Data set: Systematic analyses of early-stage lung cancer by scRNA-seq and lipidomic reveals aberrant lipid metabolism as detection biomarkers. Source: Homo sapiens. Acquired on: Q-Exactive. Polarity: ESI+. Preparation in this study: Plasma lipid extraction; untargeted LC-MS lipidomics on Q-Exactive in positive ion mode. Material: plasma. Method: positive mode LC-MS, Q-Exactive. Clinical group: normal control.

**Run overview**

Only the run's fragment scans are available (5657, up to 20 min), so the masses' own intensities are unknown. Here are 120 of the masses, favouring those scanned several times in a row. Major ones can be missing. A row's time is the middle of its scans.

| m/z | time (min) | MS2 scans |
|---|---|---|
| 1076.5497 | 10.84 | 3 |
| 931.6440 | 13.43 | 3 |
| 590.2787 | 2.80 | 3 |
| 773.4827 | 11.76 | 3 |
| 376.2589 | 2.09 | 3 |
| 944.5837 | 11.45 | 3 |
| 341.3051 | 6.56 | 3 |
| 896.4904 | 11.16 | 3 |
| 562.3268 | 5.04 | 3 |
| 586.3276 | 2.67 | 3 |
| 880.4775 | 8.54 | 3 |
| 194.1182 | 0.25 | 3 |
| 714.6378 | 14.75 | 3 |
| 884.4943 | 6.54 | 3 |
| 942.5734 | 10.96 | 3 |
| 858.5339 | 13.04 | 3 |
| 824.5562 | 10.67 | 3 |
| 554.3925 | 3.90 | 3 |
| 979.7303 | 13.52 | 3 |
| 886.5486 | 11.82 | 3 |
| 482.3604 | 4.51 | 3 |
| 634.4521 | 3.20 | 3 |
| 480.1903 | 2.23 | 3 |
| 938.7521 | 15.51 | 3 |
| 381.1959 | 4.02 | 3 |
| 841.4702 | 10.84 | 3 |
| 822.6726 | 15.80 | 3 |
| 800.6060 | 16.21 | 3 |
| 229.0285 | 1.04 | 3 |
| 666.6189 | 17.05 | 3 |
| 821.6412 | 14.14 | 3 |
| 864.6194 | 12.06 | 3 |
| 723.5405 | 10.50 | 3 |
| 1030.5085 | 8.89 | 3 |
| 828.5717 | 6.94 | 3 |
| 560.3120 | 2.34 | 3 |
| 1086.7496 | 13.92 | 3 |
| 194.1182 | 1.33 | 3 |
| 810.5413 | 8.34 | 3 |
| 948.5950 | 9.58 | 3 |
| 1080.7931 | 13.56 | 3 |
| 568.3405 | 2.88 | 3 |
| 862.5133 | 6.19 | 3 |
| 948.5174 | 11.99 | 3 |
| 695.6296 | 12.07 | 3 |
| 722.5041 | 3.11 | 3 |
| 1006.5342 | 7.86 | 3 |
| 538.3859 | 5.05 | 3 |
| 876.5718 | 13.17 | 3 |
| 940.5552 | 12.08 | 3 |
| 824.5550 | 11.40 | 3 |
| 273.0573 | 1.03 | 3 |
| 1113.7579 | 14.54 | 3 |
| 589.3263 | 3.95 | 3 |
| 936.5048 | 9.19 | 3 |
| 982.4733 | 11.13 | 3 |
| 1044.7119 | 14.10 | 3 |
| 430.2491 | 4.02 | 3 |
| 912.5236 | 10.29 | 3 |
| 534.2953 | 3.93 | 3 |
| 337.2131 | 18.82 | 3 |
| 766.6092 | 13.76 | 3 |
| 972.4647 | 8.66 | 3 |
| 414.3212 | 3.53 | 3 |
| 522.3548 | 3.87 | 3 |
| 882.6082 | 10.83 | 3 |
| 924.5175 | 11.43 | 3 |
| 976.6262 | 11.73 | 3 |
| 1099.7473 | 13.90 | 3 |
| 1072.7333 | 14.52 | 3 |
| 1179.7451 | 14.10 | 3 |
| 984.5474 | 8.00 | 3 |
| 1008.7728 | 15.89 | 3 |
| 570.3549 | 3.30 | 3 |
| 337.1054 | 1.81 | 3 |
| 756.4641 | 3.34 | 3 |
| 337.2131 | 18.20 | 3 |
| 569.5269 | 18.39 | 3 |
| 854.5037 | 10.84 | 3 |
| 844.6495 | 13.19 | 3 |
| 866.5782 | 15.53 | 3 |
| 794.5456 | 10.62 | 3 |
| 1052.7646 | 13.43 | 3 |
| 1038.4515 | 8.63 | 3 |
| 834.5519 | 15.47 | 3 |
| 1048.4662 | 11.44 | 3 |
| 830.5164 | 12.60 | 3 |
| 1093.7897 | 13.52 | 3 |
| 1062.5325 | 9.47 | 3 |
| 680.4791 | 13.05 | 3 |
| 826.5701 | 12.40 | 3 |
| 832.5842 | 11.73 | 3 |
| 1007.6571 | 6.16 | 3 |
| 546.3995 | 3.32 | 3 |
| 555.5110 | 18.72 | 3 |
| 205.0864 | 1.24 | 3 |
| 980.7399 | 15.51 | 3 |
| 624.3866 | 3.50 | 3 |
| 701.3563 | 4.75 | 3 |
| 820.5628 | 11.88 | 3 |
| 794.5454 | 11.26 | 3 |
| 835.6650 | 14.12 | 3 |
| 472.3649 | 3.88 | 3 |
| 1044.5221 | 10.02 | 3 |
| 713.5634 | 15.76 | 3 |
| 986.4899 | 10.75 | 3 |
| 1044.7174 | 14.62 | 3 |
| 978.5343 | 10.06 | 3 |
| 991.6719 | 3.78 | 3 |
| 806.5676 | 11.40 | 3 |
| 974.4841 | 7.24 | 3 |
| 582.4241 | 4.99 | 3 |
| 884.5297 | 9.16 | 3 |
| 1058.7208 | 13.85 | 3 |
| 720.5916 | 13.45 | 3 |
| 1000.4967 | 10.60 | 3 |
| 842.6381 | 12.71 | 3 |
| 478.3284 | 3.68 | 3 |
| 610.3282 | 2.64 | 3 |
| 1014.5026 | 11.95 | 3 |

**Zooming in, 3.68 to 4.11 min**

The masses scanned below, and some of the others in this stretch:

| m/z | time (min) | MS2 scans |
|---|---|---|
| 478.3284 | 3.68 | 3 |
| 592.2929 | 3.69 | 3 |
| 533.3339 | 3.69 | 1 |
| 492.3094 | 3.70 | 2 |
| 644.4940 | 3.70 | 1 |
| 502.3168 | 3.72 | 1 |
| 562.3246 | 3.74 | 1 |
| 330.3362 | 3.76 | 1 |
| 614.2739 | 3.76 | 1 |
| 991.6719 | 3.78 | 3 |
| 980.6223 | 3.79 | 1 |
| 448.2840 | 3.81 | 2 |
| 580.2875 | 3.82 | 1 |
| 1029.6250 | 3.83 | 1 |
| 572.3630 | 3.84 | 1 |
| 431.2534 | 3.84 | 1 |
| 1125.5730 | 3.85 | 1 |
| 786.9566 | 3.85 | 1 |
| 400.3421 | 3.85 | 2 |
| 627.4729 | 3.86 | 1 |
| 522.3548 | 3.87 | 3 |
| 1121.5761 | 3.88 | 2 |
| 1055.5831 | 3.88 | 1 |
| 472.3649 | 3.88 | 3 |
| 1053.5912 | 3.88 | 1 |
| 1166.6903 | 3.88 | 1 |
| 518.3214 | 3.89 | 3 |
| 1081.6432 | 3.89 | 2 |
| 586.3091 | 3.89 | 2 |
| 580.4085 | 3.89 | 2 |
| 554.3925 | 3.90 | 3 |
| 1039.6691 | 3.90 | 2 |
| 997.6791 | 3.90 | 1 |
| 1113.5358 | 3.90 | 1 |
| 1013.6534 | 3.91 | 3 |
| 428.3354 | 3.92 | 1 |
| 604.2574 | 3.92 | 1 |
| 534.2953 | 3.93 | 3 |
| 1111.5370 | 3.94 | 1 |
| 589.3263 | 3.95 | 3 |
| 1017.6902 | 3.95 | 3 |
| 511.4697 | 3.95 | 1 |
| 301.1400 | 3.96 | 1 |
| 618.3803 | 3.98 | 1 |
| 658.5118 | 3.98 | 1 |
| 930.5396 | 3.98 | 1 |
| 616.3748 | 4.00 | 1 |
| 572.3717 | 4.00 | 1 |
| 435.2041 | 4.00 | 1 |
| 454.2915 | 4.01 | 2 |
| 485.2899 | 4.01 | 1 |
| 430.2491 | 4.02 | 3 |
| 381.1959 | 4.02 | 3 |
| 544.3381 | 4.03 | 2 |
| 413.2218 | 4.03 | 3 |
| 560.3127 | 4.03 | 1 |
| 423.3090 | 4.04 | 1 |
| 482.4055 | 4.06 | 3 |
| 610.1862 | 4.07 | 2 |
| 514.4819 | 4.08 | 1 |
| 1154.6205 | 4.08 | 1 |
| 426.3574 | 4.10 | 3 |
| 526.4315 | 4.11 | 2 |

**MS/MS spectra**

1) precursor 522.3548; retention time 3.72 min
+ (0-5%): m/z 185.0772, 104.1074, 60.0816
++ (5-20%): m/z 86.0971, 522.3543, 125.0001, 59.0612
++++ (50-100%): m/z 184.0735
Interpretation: [M+H]+ of LPC 18:1, C26H52NO7P (rule-based lipid annotation). The chain is known only by its carbons and double bonds.
Assigned peaks:
  86.0971 C5H12N+
  125.0001 C2H6O4P+
  522.3543 C26H53NO7P+ (precursor)

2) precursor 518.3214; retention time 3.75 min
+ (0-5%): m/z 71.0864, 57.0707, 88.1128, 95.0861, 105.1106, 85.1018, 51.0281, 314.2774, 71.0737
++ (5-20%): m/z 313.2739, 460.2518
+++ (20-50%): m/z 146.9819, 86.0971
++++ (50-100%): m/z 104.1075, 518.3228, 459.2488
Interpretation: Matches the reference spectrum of LPC 16:0: C24H50NO7P, ion [M+Na]+. Branching and the place of the chain on the backbone are not determined. Compound class: lysophosphatidylcholine.
Assigned peaks:
  57.0707 C4H9+
  71.0864 C5H11+
  85.1018 C6H13+
  86.0971 C5H12N+
  95.0861 C7H11+
  104.1075 C5H14NO+
  146.9819 C2H5NaO4P+
  313.2739 C19H37O3+
  459.2488 C21H41NaO7P+ loss of C3H9N
  518.3228 C24H50NNaO7P+ (precursor)

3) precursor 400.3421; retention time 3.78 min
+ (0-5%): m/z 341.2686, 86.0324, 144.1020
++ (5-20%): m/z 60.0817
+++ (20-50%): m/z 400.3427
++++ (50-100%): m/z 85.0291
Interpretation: Composition C23H46NO4+; not identified further. Confidence 1.00. Likely class: Fatty Acyls.
Assigned peaks:
  60.0817 C3H10N+
  85.0291 C4H5O2+
  400.3427 C23H46NO4+ (precursor)

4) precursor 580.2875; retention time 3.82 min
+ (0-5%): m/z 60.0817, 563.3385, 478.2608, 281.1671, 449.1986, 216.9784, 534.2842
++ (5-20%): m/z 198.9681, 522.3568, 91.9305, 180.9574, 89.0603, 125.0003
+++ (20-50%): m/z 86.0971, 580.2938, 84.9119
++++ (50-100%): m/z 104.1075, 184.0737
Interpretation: Fragments with one fitting formula: 104.1075 C5H14NO+, 89.0603 C4H9O2+, 86.0971 C5H12N+. Possible markers: 104.1075 (choline).

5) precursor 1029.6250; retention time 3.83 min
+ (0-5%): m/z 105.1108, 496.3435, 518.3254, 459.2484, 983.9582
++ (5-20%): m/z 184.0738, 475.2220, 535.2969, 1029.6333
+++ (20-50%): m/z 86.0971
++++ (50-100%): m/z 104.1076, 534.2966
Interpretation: Composition C48H100KN2O14P2+; not identified further. This ion alone may not settle the call. Confidence 0.91.
Assigned peaks:
  86.0971 C5H12N+
  104.1076 C5H14NO+
  1029.6333 C48H100KN2O14P2+ (precursor)

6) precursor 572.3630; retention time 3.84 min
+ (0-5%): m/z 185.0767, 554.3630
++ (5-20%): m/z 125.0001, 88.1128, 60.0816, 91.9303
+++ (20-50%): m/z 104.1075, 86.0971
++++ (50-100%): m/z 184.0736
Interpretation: A weak lead: LPC 22:5, C30H52NO7P, [M+H]+. The selected precursor is its M+2 isotope peak. Confidence 0.52.

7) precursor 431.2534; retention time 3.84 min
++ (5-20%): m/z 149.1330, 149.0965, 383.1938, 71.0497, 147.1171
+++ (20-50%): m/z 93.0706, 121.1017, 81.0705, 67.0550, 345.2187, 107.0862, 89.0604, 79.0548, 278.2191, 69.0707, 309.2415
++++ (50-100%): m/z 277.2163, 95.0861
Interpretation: Fragments with one fitting formula: 149.1330 C11H17+, 121.1017 C9H13+, 107.0862 C8H11+, 95.0861 C7H11+, 93.0706 C7H9+, 89.0604 C4H9O2+, 81.0705 C6H9+, 79.0548 C6H7+, 69.0707 C5H9+, 67.0550 C5H7+. Possible markers: 89.0604 (polyethylene glycol unit). Formula candidates: C22H40O6P+, score 0.19; C24H35N2O5+, score 0.17.

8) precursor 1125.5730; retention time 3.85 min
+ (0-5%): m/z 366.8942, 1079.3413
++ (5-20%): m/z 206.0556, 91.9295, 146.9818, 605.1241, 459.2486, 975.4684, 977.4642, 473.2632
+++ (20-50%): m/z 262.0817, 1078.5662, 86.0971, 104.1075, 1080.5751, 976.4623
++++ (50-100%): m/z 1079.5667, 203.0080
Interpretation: Precursor loses CH2O2 to 1079.5667. Fragments with one fitting formula: 104.1075 C5H14NO+, 86.0971 C5H12N+. Possible markers: 104.1075 (choline).

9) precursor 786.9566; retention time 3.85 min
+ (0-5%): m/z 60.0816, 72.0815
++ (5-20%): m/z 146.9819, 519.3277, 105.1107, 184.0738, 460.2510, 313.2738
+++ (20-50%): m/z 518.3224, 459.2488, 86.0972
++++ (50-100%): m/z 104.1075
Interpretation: Fragments with one fitting formula: 104.1075 C5H14NO+, 86.0972 C5H12N+. Possible markers: 104.1075 (choline).

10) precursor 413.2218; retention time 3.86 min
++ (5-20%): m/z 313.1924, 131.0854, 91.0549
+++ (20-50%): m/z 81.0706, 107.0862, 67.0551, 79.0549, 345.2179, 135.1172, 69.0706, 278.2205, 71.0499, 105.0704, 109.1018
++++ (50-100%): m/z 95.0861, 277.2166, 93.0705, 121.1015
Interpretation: Fragments with one fitting formula: 135.1172 C10H15+, 121.1015 C9H13+, 109.1018 C8H13+, 107.0862 C8H11+, 105.0704 C8H9+, 95.0861 C7H11+, 93.0705 C7H9+, 91.0549 C7H7+, 81.0706 C6H9+, 79.0549 C6H7+, 69.0706 C5H9+, 67.0551 C5H7+. Possible markers: 91.0549 (benzyl or tropylium).

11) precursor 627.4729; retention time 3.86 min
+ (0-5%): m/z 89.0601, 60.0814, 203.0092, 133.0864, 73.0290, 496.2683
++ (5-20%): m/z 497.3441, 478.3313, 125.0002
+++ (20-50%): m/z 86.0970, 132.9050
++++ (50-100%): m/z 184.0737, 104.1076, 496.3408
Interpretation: C31H68N2O8P+; most likely C31H64NO8P as [M+NH4]+. No structure assigned. Confidence 0.82. Likely class: Glycerophospholipids.
Ranked candidates for C31H64NO8P [M+NH4]+:
  CCCCCCCCCCCCCCCC(=O)OCC(COP(=O)([O-])OCC[N+](C)(C)C)OC(O)CCCCCC (in silico): 7%
  CCCCCCCCCCCCCCCC(=O)OCC(COP(=O)([O-])OCC[N+](C)(C)C)OCCCCCCCO (in silico): 6%
  not listed: 87%
Assigned peaks:
  86.0970 C5H12N+
  104.1076 C5H14NO+
  125.0002 C2H6O4P+
  496.3408 C24H51NO7P+ loss of C7H17NO

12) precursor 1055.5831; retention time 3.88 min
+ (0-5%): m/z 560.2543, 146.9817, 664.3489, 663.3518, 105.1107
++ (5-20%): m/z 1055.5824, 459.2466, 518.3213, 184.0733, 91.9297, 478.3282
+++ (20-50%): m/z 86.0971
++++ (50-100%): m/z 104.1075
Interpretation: Fragments with one fitting formula: 104.1075 C5H14NO+, 86.0971 C5H12N+. Possible markers: 104.1075 (choline).

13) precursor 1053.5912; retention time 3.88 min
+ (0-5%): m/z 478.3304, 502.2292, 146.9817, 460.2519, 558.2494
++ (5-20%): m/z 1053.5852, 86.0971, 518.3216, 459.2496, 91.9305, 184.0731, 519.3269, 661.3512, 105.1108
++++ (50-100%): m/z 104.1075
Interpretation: Fragments with one fitting formula: 104.1075 C5H14NO+, 86.0971 C5H12N+. Possible markers: 104.1075 (choline).

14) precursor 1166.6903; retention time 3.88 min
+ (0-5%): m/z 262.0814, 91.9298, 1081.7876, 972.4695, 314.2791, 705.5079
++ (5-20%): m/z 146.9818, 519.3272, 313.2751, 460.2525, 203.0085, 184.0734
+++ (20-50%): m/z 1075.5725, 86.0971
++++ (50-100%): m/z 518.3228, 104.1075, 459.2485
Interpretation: Fragments with one fitting formula: 104.1075 C5H14NO+, 86.0971 C5H12N+. Possible markers: 104.1075 (choline).

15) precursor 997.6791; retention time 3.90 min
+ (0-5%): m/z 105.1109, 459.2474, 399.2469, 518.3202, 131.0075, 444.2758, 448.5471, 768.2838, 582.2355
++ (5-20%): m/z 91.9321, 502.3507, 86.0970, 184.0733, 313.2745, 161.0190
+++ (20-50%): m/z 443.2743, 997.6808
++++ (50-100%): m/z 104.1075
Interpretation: Fragments with one fitting formula: 104.1075 C5H14NO+, 86.0970 C5H12N+. Possible markers: 104.1075 (choline).

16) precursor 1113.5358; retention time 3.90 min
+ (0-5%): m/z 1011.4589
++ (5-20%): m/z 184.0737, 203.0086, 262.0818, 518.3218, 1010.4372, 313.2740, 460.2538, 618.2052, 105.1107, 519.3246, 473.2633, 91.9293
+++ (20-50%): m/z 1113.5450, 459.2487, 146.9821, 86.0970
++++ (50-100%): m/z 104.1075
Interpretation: Fragments with one fitting formula: 104.1075 C5H14NO+, 86.0970 C5H12N+. Possible markers: 104.1075 (choline).

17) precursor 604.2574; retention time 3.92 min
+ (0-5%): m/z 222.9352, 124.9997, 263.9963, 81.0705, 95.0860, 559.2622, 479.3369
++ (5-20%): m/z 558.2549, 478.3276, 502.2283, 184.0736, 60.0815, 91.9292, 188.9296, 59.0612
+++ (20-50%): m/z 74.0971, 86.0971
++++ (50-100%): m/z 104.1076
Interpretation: Precursor loses CH2O2 to 558.2549. Fragments with one fitting formula: 104.1076 C5H14NO+, 86.0971 C5H12N+, 74.0971 C4H12N+, 60.0815 C3H10N+, 59.0612 C2H7N2+. Possible markers: 104.1076 (choline).

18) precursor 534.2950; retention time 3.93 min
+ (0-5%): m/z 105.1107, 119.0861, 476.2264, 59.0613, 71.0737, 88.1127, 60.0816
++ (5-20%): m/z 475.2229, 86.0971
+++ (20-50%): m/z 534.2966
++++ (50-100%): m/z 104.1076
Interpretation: Likely the lipid LPC 16:0 (C24H50NO7P, [M+K]+). Confidence 0.83.
Assigned peaks:
  86.0971 C5H12N+
  104.1076 C5H14NO+
  475.2229 C21H41KO7P+ loss of C3H9N
  534.2966 C24H50KNO7P+ (precursor)

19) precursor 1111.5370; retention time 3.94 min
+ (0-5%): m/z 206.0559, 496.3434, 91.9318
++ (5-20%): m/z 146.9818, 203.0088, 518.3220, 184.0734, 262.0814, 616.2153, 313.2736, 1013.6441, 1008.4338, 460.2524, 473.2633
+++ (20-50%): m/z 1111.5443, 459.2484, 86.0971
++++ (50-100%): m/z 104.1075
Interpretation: Fragments with one fitting formula: 104.1075 C5H14NO+, 86.0971 C5H12N+. Possible markers: 104.1075 (choline).

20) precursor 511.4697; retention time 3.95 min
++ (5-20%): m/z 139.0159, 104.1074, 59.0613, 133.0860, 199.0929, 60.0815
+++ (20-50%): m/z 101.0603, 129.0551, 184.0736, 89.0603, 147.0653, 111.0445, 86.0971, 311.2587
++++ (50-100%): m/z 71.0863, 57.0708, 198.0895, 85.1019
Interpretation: Fragments with one fitting formula: 104.1074 C5H14NO+, 89.0603 C4H9O2+, 86.0971 C5H12N+, 85.1019 C6H13+, 71.0863 C5H11+, 60.0815 C3H10N+, 59.0613 C2H7N2+, 57.0708 C4H9+. Possible markers: 104.1074 (choline), 89.0603 (polyethylene glycol unit).

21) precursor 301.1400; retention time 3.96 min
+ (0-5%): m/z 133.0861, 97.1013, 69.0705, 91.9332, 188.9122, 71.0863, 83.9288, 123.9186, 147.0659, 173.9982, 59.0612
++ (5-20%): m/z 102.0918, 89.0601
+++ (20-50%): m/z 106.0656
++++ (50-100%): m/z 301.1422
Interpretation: Fragments with one fitting formula: 106.0656 C7H8N+, 97.1013 C7H13+, 89.0601 C4H9O2+, 71.0863 C5H11+, 69.0705 C5H9+, 59.0612 C2H7N2+. Possible markers: 89.0601 (polyethylene glycol unit). Formula candidates: C13H21N2O6+, score 0.23.

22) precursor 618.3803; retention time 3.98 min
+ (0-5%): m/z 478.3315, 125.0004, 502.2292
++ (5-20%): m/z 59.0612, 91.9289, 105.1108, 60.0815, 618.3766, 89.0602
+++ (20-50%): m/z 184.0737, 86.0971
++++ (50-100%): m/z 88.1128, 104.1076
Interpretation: Fragments with one fitting formula: 104.1076 C5H14NO+, 89.0602 C4H9O2+, 88.1128 C5H14N+, 86.0971 C5H12N+, 60.0815 C3H10N+, 59.0612 C2H7N2+. Possible markers: 104.1076 (choline).

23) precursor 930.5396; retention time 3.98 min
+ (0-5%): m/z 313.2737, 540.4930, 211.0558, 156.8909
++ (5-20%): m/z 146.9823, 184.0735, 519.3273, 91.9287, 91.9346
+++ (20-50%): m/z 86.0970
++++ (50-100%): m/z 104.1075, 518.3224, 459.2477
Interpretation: Fragments with one fitting formula: 104.1075 C5H14NO+, 86.0970 C5H12N+. Possible markers: 104.1075 (choline).

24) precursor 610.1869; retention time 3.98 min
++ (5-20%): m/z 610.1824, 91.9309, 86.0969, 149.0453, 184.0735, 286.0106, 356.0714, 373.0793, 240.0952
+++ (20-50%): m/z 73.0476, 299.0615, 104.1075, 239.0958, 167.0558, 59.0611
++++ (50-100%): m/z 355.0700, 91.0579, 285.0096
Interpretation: Reads as siloxane background ion. Confidence 0.95.

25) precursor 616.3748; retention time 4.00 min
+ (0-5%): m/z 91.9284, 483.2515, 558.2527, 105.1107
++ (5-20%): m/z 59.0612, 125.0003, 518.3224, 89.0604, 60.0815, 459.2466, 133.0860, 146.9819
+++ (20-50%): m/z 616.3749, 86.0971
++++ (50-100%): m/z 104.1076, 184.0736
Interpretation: Fragments with one fitting formula: 104.1076 C5H14NO+, 89.0604 C4H9O2+, 86.0971 C5H12N+, 60.0815 C3H10N+, 59.0612 C2H7N2+. Possible markers: 104.1076 (choline).

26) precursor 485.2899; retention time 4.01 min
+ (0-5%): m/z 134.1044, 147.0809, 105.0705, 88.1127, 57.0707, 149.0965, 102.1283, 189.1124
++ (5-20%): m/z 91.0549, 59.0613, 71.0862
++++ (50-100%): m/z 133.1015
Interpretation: Level 3: C29H40O6 | [M+H]+ | c1(C2OC(C(O)CO)C3OC(c4ccc(CCC)cc4)OC(CCC)C3O2)ccc(CCC)cc1 or isomer. Class: Benzenoids / Benzene and substituted derivatives.
Assigned peaks:
  91.0549 C7H7+
  105.0705 C8H9+
  133.1015 C10H13+
  147.0809 C10H11O+
  149.0965 C10H13O+

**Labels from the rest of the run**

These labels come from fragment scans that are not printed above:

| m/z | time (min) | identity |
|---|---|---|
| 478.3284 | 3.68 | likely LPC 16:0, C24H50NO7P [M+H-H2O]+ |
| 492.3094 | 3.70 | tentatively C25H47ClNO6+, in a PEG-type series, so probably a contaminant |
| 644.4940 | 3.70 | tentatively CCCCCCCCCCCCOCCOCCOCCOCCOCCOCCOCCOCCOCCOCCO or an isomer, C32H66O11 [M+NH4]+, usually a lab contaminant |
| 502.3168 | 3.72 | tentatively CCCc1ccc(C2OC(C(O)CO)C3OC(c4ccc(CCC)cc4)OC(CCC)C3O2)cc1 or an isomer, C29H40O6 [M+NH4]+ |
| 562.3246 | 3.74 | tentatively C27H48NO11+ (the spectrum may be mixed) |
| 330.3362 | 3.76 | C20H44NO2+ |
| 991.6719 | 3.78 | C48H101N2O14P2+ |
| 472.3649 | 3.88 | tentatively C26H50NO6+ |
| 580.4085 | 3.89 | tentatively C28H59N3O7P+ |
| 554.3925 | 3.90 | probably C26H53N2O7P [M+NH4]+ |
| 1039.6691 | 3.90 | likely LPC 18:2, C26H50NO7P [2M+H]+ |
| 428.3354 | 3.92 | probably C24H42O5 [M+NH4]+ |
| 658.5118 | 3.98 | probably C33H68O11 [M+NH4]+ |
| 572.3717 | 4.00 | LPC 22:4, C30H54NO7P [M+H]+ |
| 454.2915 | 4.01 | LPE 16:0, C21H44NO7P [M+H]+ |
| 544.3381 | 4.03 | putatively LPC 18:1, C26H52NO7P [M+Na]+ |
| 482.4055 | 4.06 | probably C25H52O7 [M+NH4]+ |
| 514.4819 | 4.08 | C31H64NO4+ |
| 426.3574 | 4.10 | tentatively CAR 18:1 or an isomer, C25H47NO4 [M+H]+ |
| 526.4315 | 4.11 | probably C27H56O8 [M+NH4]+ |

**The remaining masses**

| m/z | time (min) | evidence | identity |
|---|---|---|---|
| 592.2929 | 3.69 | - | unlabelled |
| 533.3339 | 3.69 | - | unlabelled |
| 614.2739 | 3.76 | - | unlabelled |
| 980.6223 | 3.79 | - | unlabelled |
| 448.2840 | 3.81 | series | probably a PEG-type polymer or detergent, one of a series 44.026 Da apart in neutral mass |
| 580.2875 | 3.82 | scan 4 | unlabelled |
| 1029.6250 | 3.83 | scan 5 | probably C48H100KN2O14P2+ |
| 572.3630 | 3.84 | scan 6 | perhaps an isotope peak of C30H53NO7P+ |
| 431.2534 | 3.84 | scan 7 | unlabelled |
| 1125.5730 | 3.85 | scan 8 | unlabelled |
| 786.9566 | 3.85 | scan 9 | unlabelled |
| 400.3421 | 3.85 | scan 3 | C23H46NO4+ |
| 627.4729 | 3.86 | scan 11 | probably C31H64NO8P [M+NH4]+ |
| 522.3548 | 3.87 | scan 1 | LPC 18:1, C26H52NO7P [M+H]+ |
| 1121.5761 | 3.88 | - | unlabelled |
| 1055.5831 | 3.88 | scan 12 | unlabelled |
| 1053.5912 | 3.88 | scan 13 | unlabelled |
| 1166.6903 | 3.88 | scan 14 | unlabelled |
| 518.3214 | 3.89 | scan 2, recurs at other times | putatively LPC 16:0, C24H50NO7P [M+Na]+ (perhaps background, or a peak's tail) |
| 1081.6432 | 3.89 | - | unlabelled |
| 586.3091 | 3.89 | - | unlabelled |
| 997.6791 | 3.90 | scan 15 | unlabelled |
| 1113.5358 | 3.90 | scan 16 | unlabelled |
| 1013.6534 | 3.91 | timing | probably [2M+Na]+ of the molecule that gives 534.2953 (likely LPC 16:0) |
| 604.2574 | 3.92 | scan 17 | unlabelled |
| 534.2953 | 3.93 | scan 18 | likely LPC 16:0, C24H50NO7P [M+K]+ |
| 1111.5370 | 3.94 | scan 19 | unlabelled |
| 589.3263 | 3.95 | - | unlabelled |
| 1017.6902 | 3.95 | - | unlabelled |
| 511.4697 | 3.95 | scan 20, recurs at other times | unlabelled (perhaps background, or a peak's tail) |
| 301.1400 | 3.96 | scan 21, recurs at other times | unlabelled (perhaps background, or a peak's tail) |
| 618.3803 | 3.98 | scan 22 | unlabelled |
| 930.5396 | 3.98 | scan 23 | unlabelled |
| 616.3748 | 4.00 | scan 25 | unlabelled |
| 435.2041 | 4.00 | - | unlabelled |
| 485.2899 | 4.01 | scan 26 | tentatively CCCc1ccc(C2OC(C(O)CO)C3OC(c4ccc(CCC)cc4)OC(CCC)C3O2)cc1 or an isomer, C29H40O6 [M+H]+ |
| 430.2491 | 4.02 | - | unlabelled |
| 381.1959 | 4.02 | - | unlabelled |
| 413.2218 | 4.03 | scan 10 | unlabelled |
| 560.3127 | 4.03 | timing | probably [M+K]+ of the molecule that gives 544.3381 (putatively LPC 18:1) |
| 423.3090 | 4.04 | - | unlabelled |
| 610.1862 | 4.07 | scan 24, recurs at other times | probably a siloxane background ion (perhaps background, or a peak's tail) |
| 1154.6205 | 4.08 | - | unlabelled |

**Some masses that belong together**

- At 3.93 min, 2 masses probably come from one molecule, likely LPC 16:0 (C24H50NO7P): 534.2953 [M+K]+ and 1013.6534 [2M+Na]+.
- At 4.03 min, 2 masses probably come from one molecule, putatively LPC 18:1 (C26H52NO7P): 544.3381 [M+Na]+ and 560.3127 [M+K]+.